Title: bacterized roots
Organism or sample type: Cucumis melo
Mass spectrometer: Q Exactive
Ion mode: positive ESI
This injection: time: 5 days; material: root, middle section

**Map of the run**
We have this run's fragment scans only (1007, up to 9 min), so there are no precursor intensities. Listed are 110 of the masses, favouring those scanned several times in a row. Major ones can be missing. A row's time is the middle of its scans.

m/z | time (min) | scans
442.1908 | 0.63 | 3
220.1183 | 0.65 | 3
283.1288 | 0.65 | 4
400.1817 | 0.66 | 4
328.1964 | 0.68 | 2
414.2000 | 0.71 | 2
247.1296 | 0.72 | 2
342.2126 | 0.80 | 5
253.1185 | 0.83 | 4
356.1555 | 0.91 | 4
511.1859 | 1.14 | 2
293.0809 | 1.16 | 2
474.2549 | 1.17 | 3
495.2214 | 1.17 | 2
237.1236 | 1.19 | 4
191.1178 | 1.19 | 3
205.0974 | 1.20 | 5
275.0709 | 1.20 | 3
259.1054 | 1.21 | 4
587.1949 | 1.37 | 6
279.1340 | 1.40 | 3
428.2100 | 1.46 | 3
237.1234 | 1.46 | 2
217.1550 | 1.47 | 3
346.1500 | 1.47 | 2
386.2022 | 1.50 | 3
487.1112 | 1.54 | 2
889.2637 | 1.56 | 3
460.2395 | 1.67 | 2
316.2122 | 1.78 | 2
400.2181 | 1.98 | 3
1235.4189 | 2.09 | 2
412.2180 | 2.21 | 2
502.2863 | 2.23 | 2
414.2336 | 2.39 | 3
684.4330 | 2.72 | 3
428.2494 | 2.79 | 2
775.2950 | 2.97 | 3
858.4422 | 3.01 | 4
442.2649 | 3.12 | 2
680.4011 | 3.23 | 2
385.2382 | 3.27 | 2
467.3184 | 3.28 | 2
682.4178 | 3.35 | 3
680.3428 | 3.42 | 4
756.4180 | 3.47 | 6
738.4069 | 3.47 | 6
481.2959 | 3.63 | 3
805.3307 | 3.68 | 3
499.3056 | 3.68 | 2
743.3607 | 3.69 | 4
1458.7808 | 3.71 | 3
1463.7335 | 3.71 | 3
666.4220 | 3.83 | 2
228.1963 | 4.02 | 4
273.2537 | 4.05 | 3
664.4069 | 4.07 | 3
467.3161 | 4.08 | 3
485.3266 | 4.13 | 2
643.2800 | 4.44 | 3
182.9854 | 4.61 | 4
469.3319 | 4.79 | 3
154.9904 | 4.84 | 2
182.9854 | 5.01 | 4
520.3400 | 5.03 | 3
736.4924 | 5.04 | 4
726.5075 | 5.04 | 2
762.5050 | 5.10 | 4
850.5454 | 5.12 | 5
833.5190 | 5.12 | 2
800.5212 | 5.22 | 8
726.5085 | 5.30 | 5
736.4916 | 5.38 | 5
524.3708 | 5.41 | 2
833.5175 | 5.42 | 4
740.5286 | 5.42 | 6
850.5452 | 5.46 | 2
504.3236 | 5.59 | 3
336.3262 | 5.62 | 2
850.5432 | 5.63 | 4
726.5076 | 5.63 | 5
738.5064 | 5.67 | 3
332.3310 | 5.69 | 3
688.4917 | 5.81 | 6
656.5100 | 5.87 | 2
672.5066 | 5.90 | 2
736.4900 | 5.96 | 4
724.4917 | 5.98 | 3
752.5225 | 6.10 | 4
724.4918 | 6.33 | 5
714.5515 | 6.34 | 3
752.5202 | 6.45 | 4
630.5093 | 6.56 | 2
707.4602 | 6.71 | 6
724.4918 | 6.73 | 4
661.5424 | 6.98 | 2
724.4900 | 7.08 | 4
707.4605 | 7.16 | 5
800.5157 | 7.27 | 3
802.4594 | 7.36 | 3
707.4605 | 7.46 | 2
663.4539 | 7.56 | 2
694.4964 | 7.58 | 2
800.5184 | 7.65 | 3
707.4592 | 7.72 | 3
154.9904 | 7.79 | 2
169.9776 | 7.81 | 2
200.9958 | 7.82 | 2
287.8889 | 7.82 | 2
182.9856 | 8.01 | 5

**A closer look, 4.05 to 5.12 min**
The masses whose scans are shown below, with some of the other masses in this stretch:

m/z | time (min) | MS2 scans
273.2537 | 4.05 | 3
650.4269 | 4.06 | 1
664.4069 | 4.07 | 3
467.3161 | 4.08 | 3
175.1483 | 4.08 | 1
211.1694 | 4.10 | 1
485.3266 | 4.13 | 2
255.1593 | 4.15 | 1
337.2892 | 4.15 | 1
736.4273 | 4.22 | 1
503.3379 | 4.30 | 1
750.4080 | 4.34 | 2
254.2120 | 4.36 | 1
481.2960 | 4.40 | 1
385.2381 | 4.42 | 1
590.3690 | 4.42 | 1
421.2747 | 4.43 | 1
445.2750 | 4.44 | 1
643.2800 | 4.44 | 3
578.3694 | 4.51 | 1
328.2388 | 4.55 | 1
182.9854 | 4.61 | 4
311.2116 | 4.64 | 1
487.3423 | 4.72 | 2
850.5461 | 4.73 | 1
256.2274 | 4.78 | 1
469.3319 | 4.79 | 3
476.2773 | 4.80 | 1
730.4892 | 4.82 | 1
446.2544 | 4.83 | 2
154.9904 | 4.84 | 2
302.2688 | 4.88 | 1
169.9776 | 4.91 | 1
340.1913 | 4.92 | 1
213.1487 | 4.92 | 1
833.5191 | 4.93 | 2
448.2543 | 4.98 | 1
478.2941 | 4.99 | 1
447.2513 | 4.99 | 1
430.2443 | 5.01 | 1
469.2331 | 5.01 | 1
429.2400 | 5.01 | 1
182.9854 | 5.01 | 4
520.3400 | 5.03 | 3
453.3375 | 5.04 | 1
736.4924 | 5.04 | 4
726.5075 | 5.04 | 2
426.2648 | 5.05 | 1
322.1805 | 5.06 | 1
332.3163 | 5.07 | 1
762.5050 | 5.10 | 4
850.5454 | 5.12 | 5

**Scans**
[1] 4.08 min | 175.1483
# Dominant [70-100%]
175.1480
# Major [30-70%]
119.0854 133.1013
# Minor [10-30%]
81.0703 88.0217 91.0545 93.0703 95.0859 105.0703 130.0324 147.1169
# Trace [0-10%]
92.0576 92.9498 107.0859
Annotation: The ion is C13H19+.
Assigned peaks: 175.1480 = C13H19+ (precursor); 147.1169 = C11H15+ (C2H4 lost); 133.1013 = C10H13+ (C3H6 lost); 119.0854 = C9H11+ (C4H8 lost); 107.0859 = C8H11+ (C5H8 lost); 105.0703 = C8H9+ (C5H10 lost); 95.0859 = C7H11+ (C6H8 lost); 93.0703 = C7H9+ (C6H10 lost); 91.0545 = C7H7+ (C6H12 lost); 81.0703 = C6H9+ (C7H10 lost)
Structure candidates for C13H20O [M+H-H2O]+, most likely first: 2,5,5-trimethyl-1,3,6,7-tetrahydronaphthalen-2-ol, CC1(O)CC=C2C(=CCCC2(C)C)C1 0.12; CC1=CC2=CC(O)CC(C)(C)C2CC1 (in silico) 0.03; not listed 0.85

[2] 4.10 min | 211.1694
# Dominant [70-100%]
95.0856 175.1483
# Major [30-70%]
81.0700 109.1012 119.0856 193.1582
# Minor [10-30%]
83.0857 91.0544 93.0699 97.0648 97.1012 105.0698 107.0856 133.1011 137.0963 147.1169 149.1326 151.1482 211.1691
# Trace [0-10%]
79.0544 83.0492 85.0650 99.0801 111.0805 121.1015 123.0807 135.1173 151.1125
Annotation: Level 3: related to the [M+H-H2O]+ ion of 3-hydroxylauric acid, CCCCCCCCCC(O)CC(=O)O, with +C (+12.0000 Da). (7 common, 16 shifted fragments) Ion formula C13H23O2+. Treat the relationship as a lead only.
Assigned peaks: 211.1691 = C13H23O2+ (precursor); 193.1582 = C13H21O+ (H2O lost); 175.1483 = C13H19+ (2 H2O lost); 151.1482 = C11H19+ (C2H4O2 lost); 151.1125 = C10H15O+ (C3H8O lost); 149.1326 = C11H17+ (C2H6O2 lost); 147.1169 = C11H15+; 137.0963 = C9H13O+ (C4H10O lost); 135.1173 = C10H15+ (C3H8O2 lost); 133.1011 = C10H13+; 123.0807 = C8H11O+ (C5H12O lost); 121.1015 = C9H13+ (C4H10O2 lost); 111.0805 = C7H11O+; 109.1012 = C8H13+; 107.0856 = C8H11+; 105.0698 = C8H9+; 99.0801 = C6H11O+; 97.1012 = C7H13+; 97.0648 = C6H9O+; 95.0856 = C7H11+; 93.0699 = C7H9+; 91.0544 = C7H7+; 85.0650 = C5H9O+; 83.0857 = C6H11+; 83.0492 = C5H7O+; 81.0700 = C6H9+; 79.0544 = C6H7+

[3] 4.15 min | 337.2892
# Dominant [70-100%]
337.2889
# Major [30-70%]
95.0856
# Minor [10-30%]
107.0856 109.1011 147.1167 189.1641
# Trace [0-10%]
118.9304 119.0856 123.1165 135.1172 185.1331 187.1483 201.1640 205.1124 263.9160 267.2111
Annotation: Ion formula probably C25H37+.
Assigned peaks: 337.2889 = C25H37+ (precursor); 267.2111 = C20H27+ (C5H10 lost); 201.1640 = C15H21+; 189.1641 = C14H21+; 187.1483 = C14H19+; 185.1331 = C14H17+; 147.1167 = C11H15+; 135.1172 = C10H15+; 123.1165 = C9H15+; 119.0856 = C9H11+; 109.1011 = C8H13+; 107.0856 = C8H11+; 95.0856 = C7H11+

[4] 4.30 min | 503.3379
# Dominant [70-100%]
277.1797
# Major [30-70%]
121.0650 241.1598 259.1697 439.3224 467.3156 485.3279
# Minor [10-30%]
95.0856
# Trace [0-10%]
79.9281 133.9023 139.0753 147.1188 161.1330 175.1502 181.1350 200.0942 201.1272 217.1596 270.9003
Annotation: The ion is C30H47O6+.
Assigned peaks: 485.3279 = C30H45O5+ (H2O lost); 467.3156 = C30H43O4+ (2 H2O lost); 439.3224 = C29H43O3+ (CH2O2 + H2O lost); 277.1797 = C17H25O3+; 259.1697 = C17H23O2+; 241.1598 = C17H21O+; 217.1596 = C15H21O+; 201.1272 = C14H17O+; 161.1330 = C12H17+; 139.0753 = C8H11O2+; 121.0650 = C8H9O+; 95.0856 = C7H11+

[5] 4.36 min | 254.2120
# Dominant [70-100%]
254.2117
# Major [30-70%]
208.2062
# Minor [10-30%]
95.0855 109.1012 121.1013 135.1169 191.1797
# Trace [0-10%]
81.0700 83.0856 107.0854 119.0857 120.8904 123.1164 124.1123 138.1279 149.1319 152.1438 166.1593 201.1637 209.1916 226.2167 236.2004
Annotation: The ion is C15H28NO2+.
Assigned peaks: 254.2117 = C15H28NO2+ (precursor); 236.2004 = C15H26NO+ (H2O lost); 226.2167 = C14H28NO+ (CO lost); 208.2062 = C14H26N+ (CH2O2 lost); 201.1637 = C15H21+ (2 H2O + NH3 lost); 191.1797 = C14H23+ (CH5NO2 lost); 166.1593 = C11H20N+ (C4H8O2 lost); 152.1438 = C10H18N+; 149.1319 = C11H17+; 138.1279 = C9H16N+; 135.1169 = C10H15+; 124.1123 = C8H14N+; 123.1164 = C9H15+; 121.1013 = C9H13+; 119.0857 = C9H11+; 109.1012 = C8H13+; 107.0854 = C8H11+; 95.0855 = C7H11+; 83.0856 = C6H11+; 81.0700 = C6H9+

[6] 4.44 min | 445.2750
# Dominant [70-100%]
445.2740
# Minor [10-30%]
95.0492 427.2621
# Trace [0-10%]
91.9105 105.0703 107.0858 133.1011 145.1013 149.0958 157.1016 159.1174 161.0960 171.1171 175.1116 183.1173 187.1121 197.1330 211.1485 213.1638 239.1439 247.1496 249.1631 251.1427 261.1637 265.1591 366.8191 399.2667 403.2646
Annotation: Ion formula probably C30H37O3+.
Assigned peaks: 445.2740 = C30H37O3+ (precursor); 427.2621 = C30H35O2+ (H2O lost); 403.2646 = C28H35O2+ (C2H2O lost); 399.2667 = C29H35O+ (CH2O2 lost); 265.1591 = C19H21O+; 261.1637 = C20H21+; 251.1427 = C18H19O+; 249.1631 = C19H21+; 239.1439 = C17H19O+; 213.1638 = C16H21+; 211.1485 = C16H19+; 197.1330 = C15H17+; 187.1121 = C13H15O+; 183.1173 = C14H15+; 175.1116 = C12H15O+; 171.1171 = C13H15+; 161.0960 = C11H13O+; 159.1174 = C12H15+; 157.1016 = C12H13+; 149.0958 = C10H13O+; 145.1013 = C11H13+; 133.1011 = C10H13+; 107.0858 = C8H11+; 105.0703 = C8H9+; 95.0492 = C6H7O+

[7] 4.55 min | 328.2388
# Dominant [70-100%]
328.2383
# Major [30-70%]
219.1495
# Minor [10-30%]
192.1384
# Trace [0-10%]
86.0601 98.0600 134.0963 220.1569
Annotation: C20H30N3O+ fits the precursor's mass; [M+H]+ of C20H29N3O. Structure not assigned.
Assigned peaks: 328.2383 = C20H30N3O+ (precursor); 219.1495 = C13H19N2O+; 192.1384 = C12H18NO+; 98.0600 = C5H8NO+; 86.0601 = C4H8NO+

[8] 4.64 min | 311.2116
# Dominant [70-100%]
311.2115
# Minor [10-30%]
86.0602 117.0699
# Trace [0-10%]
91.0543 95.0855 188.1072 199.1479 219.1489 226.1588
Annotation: The ion is C20H27N2O+. Likely class: Benzene and substituted derivatives.
Assigned peaks: 311.2115 = C20H27N2O+ (precursor); 226.1588 = C16H20N+ (C4H7NO lost); 199.1479 = C15H19+; 188.1072 = C12H14NO+; 117.0699 = C9H9+; 95.0855 = C7H11+; 91.0543 = C7H7+; 86.0602 = C4H8NO+

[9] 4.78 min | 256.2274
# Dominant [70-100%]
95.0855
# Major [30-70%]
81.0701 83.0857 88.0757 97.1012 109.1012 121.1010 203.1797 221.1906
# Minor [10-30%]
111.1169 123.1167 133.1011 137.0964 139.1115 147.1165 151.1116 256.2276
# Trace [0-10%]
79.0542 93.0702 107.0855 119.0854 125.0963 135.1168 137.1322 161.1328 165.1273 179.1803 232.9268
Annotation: The ion is C15H30NO2+.
Assigned peaks: 256.2276 = C15H30NO2+ (precursor); 221.1906 = C15H25O+ (H2O + NH3 lost); 203.1797 = C15H23+ (2 H2O + NH3 lost); 179.1803 = C13H23+ (C2H7NO2 lost); 161.1328 = C12H17+; 139.1115 = C9H15O+; 137.1322 = C10H17+; 137.0964 = C9H13O+; 135.1168 = C10H15+; 133.1011 = C10H13+; 125.0963 = C8H13O+; 123.1167 = C9H15+; 121.1010 = C9H13+; 119.0854 = C9H11+; 111.1169 = C8H15+; 109.1012 = C8H13+; 107.0855 = C8H11+; 97.1012 = C7H13+; 95.0855 = C7H11+; 93.0702 = C7H9+; 88.0757 = C4H10NO+; 83.0857 = C6H11+; 81.0701 = C6H9+; 79.0542 = C6H7+

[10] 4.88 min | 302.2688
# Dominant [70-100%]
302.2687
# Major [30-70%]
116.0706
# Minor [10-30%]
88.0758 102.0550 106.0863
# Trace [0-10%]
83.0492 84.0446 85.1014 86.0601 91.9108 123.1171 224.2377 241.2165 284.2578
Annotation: C17H36NO3+; most likely C17H35NO3 as [M+H]+. No structure assigned.
Assigned peaks: 302.2687 = C17H36NO3+ (precursor); 284.2578 = C17H34NO2+ (H2O lost); 241.2165 = C15H29O2+ (C2H7NO lost); 123.1171 = C9H15+; 116.0706 = C5H10NO2+; 106.0863 = C4H12NO2+; 102.0550 = C4H8NO2+; 88.0758 = C4H10NO+; 83.0492 = C5H7O+
Structure candidates for C17H35NO3 [M+H]+, most likely first: CCCCCCCCCCCCCNC(C(=O)O)C(C)O 0.16; N,N-bis(2-hydroxyethyl)tridecanamide, CCCCCCCCCCCCC(=O)N(CCO)CCO 0.06; not listed 0.78

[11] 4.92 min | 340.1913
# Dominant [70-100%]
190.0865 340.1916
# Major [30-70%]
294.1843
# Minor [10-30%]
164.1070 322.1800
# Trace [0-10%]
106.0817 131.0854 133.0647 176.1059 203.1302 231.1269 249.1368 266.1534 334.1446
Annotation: The ion is C21H26NO3+.
Assigned peaks: 340.1916 = C21H26NO3+ (precursor); 322.1800 = C21H24NO2+ (H2O lost); 294.1843 = C20H24NO+ (CH2O2 lost); 266.1534 = C18H20NO+ (C3H6O2 lost); 190.0865 = C11H12NO2+; 164.1070 = C10H14NO+; 133.0647 = C9H9O+

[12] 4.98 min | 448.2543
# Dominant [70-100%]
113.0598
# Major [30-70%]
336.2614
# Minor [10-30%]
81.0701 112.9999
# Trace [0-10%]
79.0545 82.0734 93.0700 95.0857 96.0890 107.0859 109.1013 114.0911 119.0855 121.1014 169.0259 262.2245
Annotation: C22H40O7P+; most likely C22H39O7P as [M+H]+. No structure assigned. Likely class: Glycerophospholipids. The selected precursor is its M+1 isotope peak.

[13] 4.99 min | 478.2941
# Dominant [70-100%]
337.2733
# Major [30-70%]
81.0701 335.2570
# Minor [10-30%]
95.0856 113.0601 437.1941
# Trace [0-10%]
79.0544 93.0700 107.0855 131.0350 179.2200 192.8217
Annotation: Level 3: LPE 18:2 | C23H44NO7P | [M+H]+.
Assigned peaks: 337.2733 = C21H37O3+; 335.2570 = C21H35O3+; 113.0601 = C6H9O2+; 107.0855 = C8H11+; 95.0856 = C7H11+; 93.0700 = C7H9+; 81.0701 = C6H9+; 79.0544 = C6H7+

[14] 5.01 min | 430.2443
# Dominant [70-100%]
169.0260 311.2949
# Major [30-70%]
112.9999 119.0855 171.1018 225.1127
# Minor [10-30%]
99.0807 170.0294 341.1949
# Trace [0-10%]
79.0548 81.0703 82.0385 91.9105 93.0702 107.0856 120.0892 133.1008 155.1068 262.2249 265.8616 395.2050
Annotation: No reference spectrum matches. Formula: undetermined. Small ions: 171.1018 C9H15O3+, 155.1068 C9H15O2+, 133.1008 C10H13+, 119.0855 C9H11+, 107.0856 C8H11+, 99.0807 C6H11O+, 93.0702 C7H9+, 81.0703 C6H9+, 79.0548 C6H7+.

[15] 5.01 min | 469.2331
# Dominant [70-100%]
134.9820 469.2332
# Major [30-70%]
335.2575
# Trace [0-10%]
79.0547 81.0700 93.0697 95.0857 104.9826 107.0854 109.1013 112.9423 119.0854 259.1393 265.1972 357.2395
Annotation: C22H39NaO7P+; most likely C22H39O7P as [M+Na]+. No structure assigned.
Assigned peaks: 469.2332 = C22H39NaO7P+ (precursor); 335.2575 = C21H35O3+; 134.9820 = CH5NaO4P+; 119.0854 = C9H11+; 109.1013 = C8H13+; 107.0854 = C8H11+; 95.0857 = C7H11+; 93.0697 = C7H9+; 81.0700 = C6H9+; 79.0547 = C6H7+

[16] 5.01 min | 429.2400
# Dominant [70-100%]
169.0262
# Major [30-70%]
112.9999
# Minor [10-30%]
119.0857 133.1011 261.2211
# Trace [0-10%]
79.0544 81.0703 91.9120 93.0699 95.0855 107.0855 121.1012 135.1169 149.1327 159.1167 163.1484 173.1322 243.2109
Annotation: The ion is C22H38O6P+. Another ion of the same compound would help confirm this.
Assigned peaks: 261.2211 = C18H29O+; 243.2109 = C18H27+; 169.0262 = C4H10O5P+; 163.1484 = C12H19+; 149.1327 = C11H17+; 135.1169 = C10H15+; 133.1011 = C10H13+; 121.1012 = C9H13+; 119.0857 = C9H11+; 112.9999 = CH6O4P+; 107.0855 = C8H11+; 95.0855 = C7H11+; 93.0699 = C7H9+; 81.0703 = C6H9+

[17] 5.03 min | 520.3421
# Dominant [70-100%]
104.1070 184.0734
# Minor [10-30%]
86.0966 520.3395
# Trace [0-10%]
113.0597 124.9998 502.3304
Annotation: LPC 18:2, C26H50NO7P, [M+H]+; lysophosphatidylcholine by its class-specific fragments.
Assigned peaks: 520.3395 = C26H51NO7P+ (precursor); 502.3304 = C26H49NO6P+ (H2O lost); 184.0734 = C5H15NO4P+; 124.9998 = C2H6O4P+; 104.1070 = C5H14NO+; 86.0966 = C5H12N+

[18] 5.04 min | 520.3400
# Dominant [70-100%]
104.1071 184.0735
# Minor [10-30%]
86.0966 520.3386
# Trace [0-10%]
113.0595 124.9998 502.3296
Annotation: Lipid: LPC 18:2 (C26H50NO7P, [M+H]+). The chain is known only by its carbons and double bonds.
Assigned peaks: 520.3386 = C26H51NO7P+ (precursor); 502.3296 = C26H49NO6P+ (H2O lost); 184.0735 = C5H15NO4P+; 124.9998 = C2H6O4P+; 104.1071 = C5H14NO+; 86.0966 = C5H12N+

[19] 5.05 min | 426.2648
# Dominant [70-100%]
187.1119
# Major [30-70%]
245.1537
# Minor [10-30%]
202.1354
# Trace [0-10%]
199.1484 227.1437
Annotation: The ion is C26H36NO4+.
Assigned peaks: 245.1537 = C16H21O2+; 227.1437 = C16H19O+; 202.1354 = C14H18O+•; 199.1484 = C15H19+; 187.1119 = C13H15O+

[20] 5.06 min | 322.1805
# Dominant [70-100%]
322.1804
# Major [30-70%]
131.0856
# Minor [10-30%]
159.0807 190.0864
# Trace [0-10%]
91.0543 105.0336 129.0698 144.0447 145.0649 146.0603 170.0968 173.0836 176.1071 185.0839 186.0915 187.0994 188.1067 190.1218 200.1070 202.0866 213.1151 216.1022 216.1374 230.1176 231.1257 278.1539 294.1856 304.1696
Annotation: C21H24NO2+; most likely C21H23NO2 as [M+H]+. No structure assigned.
Assigned peaks: 322.1804 = C21H24NO2+ (precursor); 304.1696 = C21H22NO+ (H2O lost); 278.1539 = C19H20NO+ (C2H4O lost); 231.1257 = C14H17NO2+•; 216.1022 = C13H14NO2+; 190.0864 = C11H12NO2+; 186.0915 = C12H12NO+; 176.1071 = C11H14NO+; 159.0807 = C11H11O+; 144.0447 = C9H6NO+; 131.0856 = C10H11+; 129.0698 = C10H9+; 91.0543 = C7H7+

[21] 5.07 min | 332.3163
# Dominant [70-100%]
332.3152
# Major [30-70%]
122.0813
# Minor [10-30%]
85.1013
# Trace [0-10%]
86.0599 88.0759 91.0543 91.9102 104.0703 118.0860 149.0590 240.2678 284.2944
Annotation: Ion formula probably C19H42NO3+.
Assigned peaks: 332.3152 = C19H42NO3+ (precursor); 284.2944 = C18H38NO+ (CH4O2 lost); 240.2678 = C16H34N+ (C3H8O3 lost); 122.0813 = C4H12NO3+; 118.0860 = C5H12NO2+; 91.0543 = C7H7+; 88.0759 = C4H10NO+; 86.0599 = C4H8NO+; 85.1013 = C6H13+

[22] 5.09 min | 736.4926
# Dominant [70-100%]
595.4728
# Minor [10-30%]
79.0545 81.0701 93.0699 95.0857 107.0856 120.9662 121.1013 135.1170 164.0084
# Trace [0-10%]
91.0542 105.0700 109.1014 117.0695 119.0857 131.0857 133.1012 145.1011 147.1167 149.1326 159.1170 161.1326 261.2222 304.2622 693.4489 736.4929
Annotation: phosphatidylethanolamine; PE 36:6; C41H70NO8P; [M+H]+. Sum composition; the individual chains are not resolved.
Assigned peaks: 736.4929 = C41H71NO8P+ (precursor); 595.4728 = C39H63O4+; 304.2622 = C20H34NO+; 261.2222 = C18H29O+; 149.1326 = C11H17+; 145.1011 = C11H13+; 135.1170 = C10H15+; 133.1012 = C10H13+; 131.0857 = C10H11+; 121.1013 = C9H13+; 119.0857 = C9H11+; 109.1014 = C8H13+; 107.0856 = C8H11+; 105.0700 = C8H9+; 95.0857 = C7H11+; 93.0699 = C7H9+; 91.0542 = C7H7+; 81.0701 = C6H9+; 79.0545 = C6H7+

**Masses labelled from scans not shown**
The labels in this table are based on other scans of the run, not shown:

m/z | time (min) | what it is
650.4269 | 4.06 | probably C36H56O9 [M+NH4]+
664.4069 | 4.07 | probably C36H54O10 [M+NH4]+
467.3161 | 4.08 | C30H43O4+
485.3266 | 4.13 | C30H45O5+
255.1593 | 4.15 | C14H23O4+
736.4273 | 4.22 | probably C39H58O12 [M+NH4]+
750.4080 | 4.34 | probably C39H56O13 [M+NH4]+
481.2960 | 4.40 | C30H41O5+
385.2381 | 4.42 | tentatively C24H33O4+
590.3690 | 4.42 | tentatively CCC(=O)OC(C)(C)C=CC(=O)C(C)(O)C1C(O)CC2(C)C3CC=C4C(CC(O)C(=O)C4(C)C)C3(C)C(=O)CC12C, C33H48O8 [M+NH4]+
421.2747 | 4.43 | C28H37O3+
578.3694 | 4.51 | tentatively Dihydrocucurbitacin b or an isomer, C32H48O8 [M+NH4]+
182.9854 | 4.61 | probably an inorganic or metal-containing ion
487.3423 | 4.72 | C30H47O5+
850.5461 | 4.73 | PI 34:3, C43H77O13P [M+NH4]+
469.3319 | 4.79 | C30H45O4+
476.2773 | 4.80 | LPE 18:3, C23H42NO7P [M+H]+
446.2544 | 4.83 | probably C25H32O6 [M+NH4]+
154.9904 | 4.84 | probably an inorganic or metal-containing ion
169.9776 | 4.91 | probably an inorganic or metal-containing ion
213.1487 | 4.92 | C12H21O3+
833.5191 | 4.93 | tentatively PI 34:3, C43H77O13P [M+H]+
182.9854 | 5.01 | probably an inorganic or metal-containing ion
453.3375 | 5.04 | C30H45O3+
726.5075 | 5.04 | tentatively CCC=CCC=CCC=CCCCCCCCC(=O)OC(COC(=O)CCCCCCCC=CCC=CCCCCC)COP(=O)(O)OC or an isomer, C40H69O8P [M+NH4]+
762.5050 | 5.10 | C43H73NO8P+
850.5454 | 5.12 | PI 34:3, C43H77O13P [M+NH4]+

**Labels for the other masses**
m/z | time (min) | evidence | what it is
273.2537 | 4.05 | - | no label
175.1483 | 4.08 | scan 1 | C13H19+
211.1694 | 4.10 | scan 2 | C13H23O2+
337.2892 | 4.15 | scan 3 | tentatively C25H37+
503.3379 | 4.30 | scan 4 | C30H47O6+
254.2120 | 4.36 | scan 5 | C15H28NO2+
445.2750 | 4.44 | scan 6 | tentatively C30H37O3+
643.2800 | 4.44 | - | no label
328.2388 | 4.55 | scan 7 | probably C20H29N3O [M+H]+
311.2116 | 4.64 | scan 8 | C20H27N2O+
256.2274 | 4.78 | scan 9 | C15H30NO2+
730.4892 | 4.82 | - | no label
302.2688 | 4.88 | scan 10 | probably C17H35NO3 [M+H]+
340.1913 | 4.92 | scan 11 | C21H26NO3+
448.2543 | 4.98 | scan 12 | perhaps an isotope peak of C22H40O7P+
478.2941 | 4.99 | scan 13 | LPE 18:2, C23H44NO7P [M+H]+
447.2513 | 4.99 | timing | probably [M+H]+ of the molecule that gives 469.2331 (C22H39O7P)
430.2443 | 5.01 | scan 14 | no label
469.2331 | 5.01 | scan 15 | probably C22H39O7P [M+Na]+
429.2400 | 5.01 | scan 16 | probably C22H38O6P+
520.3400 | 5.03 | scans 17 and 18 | LPC 18:2, C26H50NO7P [M+H]+
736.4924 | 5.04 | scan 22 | PE 36:6, C41H70NO8P [M+H]+
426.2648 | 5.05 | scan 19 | C26H36NO4+
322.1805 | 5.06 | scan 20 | probably C21H23NO2 [M+H]+
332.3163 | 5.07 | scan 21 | tentatively C19H42NO3+

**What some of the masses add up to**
- At 5.01 min, 2 masses probably come from one molecule, C22H39O7P: 469.2331 [M+Na]+ and 447.2513 [M+H]+.